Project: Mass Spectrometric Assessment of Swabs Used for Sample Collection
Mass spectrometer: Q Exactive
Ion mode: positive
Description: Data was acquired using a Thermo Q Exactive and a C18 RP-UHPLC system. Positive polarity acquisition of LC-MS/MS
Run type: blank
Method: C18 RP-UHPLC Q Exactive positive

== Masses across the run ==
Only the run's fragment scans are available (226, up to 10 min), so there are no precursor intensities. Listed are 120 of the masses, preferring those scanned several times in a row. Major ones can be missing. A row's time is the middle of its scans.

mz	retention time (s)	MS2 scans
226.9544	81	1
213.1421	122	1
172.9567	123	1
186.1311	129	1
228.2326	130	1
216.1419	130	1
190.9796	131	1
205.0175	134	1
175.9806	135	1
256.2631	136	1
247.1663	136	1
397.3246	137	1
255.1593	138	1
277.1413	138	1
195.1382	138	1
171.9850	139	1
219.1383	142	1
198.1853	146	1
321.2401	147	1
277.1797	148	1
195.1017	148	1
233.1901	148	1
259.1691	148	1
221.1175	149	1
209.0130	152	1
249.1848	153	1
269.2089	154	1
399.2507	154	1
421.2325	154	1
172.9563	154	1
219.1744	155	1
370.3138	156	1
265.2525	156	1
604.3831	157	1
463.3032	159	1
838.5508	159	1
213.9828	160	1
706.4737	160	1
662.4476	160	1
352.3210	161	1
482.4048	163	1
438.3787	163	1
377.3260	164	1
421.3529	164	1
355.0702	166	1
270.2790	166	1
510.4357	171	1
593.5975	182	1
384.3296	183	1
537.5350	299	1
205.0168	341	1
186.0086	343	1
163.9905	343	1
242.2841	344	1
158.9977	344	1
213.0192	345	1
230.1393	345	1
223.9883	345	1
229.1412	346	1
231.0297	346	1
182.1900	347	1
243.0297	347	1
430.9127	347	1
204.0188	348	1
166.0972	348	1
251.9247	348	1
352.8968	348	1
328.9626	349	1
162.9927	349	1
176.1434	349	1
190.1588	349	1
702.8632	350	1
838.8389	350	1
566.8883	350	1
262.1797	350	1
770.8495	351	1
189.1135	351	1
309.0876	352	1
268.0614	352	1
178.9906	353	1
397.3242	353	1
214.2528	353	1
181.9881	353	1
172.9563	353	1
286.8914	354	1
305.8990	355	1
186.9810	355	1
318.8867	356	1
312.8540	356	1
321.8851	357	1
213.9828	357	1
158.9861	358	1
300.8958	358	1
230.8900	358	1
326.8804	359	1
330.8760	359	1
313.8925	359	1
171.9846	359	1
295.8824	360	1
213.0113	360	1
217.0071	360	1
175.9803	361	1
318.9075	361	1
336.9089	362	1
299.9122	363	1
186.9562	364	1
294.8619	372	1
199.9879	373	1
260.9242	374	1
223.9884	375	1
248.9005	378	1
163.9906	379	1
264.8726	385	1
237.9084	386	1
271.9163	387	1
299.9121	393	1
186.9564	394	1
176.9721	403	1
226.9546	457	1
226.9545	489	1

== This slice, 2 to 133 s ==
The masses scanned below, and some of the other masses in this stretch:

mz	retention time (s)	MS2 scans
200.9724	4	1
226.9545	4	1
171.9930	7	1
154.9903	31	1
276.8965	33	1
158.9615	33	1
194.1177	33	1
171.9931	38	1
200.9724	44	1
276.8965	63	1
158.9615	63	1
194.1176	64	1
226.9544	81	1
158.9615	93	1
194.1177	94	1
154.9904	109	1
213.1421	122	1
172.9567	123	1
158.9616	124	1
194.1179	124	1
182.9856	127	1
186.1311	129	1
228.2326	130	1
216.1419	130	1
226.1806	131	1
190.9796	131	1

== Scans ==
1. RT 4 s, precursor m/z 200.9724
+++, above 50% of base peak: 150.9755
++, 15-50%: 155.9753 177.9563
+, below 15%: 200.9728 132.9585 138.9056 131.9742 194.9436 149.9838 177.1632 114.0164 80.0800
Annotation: Likely inorganic or metal-containing ion.

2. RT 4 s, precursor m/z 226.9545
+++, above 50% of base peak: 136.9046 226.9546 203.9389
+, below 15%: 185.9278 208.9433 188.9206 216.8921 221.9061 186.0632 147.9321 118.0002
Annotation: Likely salt cluster ion.

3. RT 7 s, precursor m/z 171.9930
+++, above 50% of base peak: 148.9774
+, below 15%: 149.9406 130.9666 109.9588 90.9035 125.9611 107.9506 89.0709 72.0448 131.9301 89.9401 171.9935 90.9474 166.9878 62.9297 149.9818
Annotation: Likely inorganic or metal-containing ion.

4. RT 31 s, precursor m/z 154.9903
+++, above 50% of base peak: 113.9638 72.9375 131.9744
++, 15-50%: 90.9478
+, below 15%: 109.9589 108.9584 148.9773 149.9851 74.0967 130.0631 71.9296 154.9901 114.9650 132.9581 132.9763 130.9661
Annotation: Likely inorganic or metal-containing ion.

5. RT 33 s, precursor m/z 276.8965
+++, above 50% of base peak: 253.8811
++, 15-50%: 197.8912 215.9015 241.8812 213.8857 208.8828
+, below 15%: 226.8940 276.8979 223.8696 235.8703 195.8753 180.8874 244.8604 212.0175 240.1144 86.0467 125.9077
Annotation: Likely inorganic or metal-containing ion.

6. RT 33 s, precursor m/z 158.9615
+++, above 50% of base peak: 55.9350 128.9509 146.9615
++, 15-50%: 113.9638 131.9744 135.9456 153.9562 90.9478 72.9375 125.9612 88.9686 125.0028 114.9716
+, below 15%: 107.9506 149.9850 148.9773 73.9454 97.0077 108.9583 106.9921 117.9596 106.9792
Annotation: Likely salt cluster ion.

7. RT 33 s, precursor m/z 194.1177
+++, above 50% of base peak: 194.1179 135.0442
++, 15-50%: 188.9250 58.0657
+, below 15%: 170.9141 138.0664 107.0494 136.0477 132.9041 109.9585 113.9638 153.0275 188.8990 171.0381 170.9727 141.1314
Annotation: C11H16NO2+; most likely C11H16NO2 as [M]+. No structure assigned. Class: Benzene and substituted derivatives.
Assigned peaks:
  58.0657: C3H8N+
  107.0494: C7H7O+
  135.0442: C8H7O2+
  194.1179: precursor
Candidates for C11H16NO2 [M]+, with the chance of each:
  (4-carboxyphenyl)methyl-trimethylazanium, C[N+](C)(C)Cc1ccc(C(=O)O)cc1 (51%)
  (3-carboxyphenyl)methyl-trimethylazanium, C[N+](C)(C)Cc1cccc(C(=O)O)c1 (3%)
  other (46%)

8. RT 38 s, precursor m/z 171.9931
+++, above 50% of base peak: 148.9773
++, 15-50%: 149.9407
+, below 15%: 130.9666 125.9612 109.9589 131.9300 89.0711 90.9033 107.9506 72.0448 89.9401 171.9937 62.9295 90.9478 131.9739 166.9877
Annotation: Likely inorganic or metal-containing ion.

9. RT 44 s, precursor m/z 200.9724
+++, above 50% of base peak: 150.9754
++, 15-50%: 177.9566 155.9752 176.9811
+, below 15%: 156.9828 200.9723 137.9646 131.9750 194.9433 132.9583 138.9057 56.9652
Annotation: Likely inorganic or metal-containing ion.

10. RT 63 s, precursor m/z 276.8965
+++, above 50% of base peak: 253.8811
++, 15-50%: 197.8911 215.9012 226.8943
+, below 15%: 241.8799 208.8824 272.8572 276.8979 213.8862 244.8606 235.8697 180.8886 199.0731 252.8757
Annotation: Likely inorganic or metal-containing ion.

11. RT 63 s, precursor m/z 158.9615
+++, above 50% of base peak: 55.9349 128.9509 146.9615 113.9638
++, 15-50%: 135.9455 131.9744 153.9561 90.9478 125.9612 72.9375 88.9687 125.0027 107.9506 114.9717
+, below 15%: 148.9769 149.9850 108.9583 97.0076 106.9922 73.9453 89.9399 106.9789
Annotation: Likely salt cluster ion.

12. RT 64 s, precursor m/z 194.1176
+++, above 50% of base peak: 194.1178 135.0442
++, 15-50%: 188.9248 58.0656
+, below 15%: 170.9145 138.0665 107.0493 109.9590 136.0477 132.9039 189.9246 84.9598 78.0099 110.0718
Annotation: C11H16NO2+; most likely C11H16NO2 as [M]+. No structure assigned.
Assigned peaks:
  58.0656: C3H8N+
  107.0493: C7H7O+
  135.0442: C8H7O2+
  194.1178: precursor
Candidates for C11H16NO2 [M]+, with the chance of each:
  (4-carboxyphenyl)methyl-trimethylazanium, C[N+](C)(C)Cc1ccc(C(=O)O)cc1 (51%)
  (3-carboxyphenyl)methyl-trimethylazanium, C[N+](C)(C)Cc1cccc(C(=O)O)c1 (3%)
  other (46%)

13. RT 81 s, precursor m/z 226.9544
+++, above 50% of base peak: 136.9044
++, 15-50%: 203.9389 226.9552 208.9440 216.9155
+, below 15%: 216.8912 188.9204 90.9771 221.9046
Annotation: Likely salt cluster ion.

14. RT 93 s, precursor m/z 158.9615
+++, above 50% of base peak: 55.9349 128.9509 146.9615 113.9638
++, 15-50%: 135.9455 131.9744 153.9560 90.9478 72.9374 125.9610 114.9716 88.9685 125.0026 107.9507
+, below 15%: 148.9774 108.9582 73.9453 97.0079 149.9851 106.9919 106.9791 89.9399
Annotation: Likely salt cluster ion.

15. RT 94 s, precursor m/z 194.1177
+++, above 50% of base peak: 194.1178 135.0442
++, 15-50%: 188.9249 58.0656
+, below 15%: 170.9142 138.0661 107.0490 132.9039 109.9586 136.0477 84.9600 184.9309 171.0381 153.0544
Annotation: C11H16NO2+; most likely C11H16NO2 as [M]+. No structure assigned.
Assigned peaks:
  58.0656: C3H8N+
  107.0490: C7H7O+
  135.0442: C8H7O2+
  194.1178: precursor
Candidates for C11H16NO2 [M]+, with the chance of each:
  (4-carboxyphenyl)methyl-trimethylazanium, C[N+](C)(C)Cc1ccc(C(=O)O)cc1 (51%)
  (3-carboxyphenyl)methyl-trimethylazanium, C[N+](C)(C)Cc1cccc(C(=O)O)c1 (3%)
  other (46%)

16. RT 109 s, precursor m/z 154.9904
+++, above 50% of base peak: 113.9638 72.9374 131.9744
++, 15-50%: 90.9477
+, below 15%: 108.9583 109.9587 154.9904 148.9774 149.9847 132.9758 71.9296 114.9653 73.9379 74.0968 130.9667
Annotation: Likely inorganic or metal-containing ion.

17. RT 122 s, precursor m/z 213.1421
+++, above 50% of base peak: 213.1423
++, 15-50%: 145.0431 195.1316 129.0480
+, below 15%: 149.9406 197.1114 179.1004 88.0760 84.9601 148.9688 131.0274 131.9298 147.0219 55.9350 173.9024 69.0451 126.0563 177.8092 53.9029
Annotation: Neutral losses: H2O to 195.1316. No confident formula. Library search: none.

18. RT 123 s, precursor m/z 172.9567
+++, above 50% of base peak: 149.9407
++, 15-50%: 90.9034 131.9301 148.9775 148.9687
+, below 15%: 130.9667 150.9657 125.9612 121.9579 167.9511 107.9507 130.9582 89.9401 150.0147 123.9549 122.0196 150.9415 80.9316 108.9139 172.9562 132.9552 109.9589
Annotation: Likely inorganic or metal-containing ion.

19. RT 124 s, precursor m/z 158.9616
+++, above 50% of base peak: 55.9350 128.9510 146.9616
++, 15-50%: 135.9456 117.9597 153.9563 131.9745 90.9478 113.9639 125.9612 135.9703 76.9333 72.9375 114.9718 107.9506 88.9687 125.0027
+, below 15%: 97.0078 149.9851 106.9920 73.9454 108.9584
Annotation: Likely salt cluster ion.

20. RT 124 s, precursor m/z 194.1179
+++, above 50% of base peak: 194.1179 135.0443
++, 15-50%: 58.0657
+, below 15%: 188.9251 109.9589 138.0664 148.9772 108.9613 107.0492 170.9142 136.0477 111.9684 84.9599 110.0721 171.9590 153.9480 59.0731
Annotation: Tentatively (4-carboxyphenyl)methyl-trimethylazanium, C[N+](C)(C)Cc1ccc(C(=O)O)cc1 (C11H16NO2, [M]+). This scan alone may not settle the call.
Assigned peaks:
  58.0657: C3H8N+
  107.0492: C7H7O+
  135.0443: C8H7O2+
  194.1179: precursor
Candidates for C11H16NO2 [M]+, with the chance of each:
  (4-carboxyphenyl)methyl-trimethylazanium, C[N+](C)(C)Cc1ccc(C(=O)O)cc1 (62%)
  (3-carboxyphenyl)methyl-trimethylazanium, C[N+](C)(C)Cc1cccc(C(=O)O)c1 (3%)
  other (35%)

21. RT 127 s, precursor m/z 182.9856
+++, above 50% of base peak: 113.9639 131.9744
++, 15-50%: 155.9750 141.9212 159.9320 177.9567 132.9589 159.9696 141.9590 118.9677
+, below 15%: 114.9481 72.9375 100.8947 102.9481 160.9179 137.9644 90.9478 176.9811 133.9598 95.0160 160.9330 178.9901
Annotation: Likely inorganic or metal-containing ion.

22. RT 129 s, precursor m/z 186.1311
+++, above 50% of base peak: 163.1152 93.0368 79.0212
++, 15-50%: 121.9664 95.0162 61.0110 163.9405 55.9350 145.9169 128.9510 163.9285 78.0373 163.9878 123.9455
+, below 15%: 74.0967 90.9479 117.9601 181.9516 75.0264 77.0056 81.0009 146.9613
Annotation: No confident formula. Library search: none.

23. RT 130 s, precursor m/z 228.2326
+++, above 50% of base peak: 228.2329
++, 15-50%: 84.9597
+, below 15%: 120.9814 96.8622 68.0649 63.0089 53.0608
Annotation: Best ion formula, uncertain: C14H30NO+. This scan alone may not settle the call.

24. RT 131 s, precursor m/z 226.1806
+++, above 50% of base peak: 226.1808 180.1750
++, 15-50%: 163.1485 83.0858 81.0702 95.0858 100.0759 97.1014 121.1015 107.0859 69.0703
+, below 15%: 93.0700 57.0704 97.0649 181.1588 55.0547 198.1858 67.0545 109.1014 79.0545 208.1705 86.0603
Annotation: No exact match. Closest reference: FA 13:1;O2 ([M+H-H2O]+ 227.1642), shifted by -0.9840 (+HN -O). That gives C13H24NO2+. Suggests O replaced by NH (such as acid to amide). The formula is firmer than the structure.
Assigned peaks:
  55.0547: C4H7+
  57.0704: C4H9+
  67.0545: C5H7+
  69.0703: C5H9+
  79.0545: C6H7+
  81.0702: C6H9+
  83.0858: C6H11+
  93.0700: C7H9+
  95.0858: C7H11+
  97.0649: C6H9O+
  97.1014: C7H13+
  100.0759: C5H10NO+
  107.0859: C8H11+
  109.1014: C8H13+
  121.1015: C9H13+
  163.1485: C12H19+
  180.1750: C12H22N+
  181.1588: C12H21O+
  226.1808: precursor

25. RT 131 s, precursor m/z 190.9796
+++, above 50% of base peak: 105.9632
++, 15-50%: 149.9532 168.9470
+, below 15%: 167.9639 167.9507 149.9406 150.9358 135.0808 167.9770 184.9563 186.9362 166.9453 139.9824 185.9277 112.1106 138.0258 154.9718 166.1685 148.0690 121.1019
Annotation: Likely inorganic or metal-containing ion.

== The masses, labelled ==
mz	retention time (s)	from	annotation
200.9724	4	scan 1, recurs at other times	probably an inorganic or metal-containing ion (perhaps background, or a peak's tail)
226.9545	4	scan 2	probably a salt cluster ion
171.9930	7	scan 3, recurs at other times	probably an inorganic or metal-containing ion (perhaps background, or a peak's tail)
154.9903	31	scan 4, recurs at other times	probably an inorganic or metal-containing ion (perhaps background, or a peak's tail)
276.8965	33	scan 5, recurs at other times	probably an inorganic or metal-containing ion (perhaps background, or a peak's tail)
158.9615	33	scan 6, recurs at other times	probably a salt cluster ion (perhaps background, or a peak's tail)
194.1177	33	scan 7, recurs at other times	probably C11H16NO2 [M]+ (perhaps background, or a peak's tail)
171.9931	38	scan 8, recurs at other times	probably an inorganic or metal-containing ion (perhaps background, or a peak's tail)
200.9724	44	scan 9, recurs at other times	probably an inorganic or metal-containing ion (perhaps background, or a peak's tail)
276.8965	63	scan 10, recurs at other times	probably an inorganic or metal-containing ion (perhaps background, or a peak's tail)
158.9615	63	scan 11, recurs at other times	probably a salt cluster ion (perhaps background, or a peak's tail)
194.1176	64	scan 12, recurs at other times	probably C11H16NO2 [M]+ (perhaps background, or a peak's tail)
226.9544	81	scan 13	probably a salt cluster ion
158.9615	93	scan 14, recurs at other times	probably a salt cluster ion (perhaps background, or a peak's tail)
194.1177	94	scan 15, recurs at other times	probably C11H16NO2 [M]+ (perhaps background, or a peak's tail)
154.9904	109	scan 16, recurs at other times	probably an inorganic or metal-containing ion (perhaps background, or a peak's tail)
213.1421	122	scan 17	no label
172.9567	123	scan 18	probably an inorganic or metal-containing ion
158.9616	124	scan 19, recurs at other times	probably a salt cluster ion (perhaps background, or a peak's tail)
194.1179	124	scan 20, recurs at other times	tentatively (4-carboxyphenyl)methyl-trimethylazanium, C11H16NO2 [M]+, usually a lab contaminant (perhaps background, or a peak's tail)
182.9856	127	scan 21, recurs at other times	probably an inorganic or metal-containing ion (perhaps background, or a peak's tail)
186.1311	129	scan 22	no label
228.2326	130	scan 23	tentatively C14H30NO+
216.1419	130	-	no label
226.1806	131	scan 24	C13H24NO2+
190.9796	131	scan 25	probably an inorganic or metal-containing ion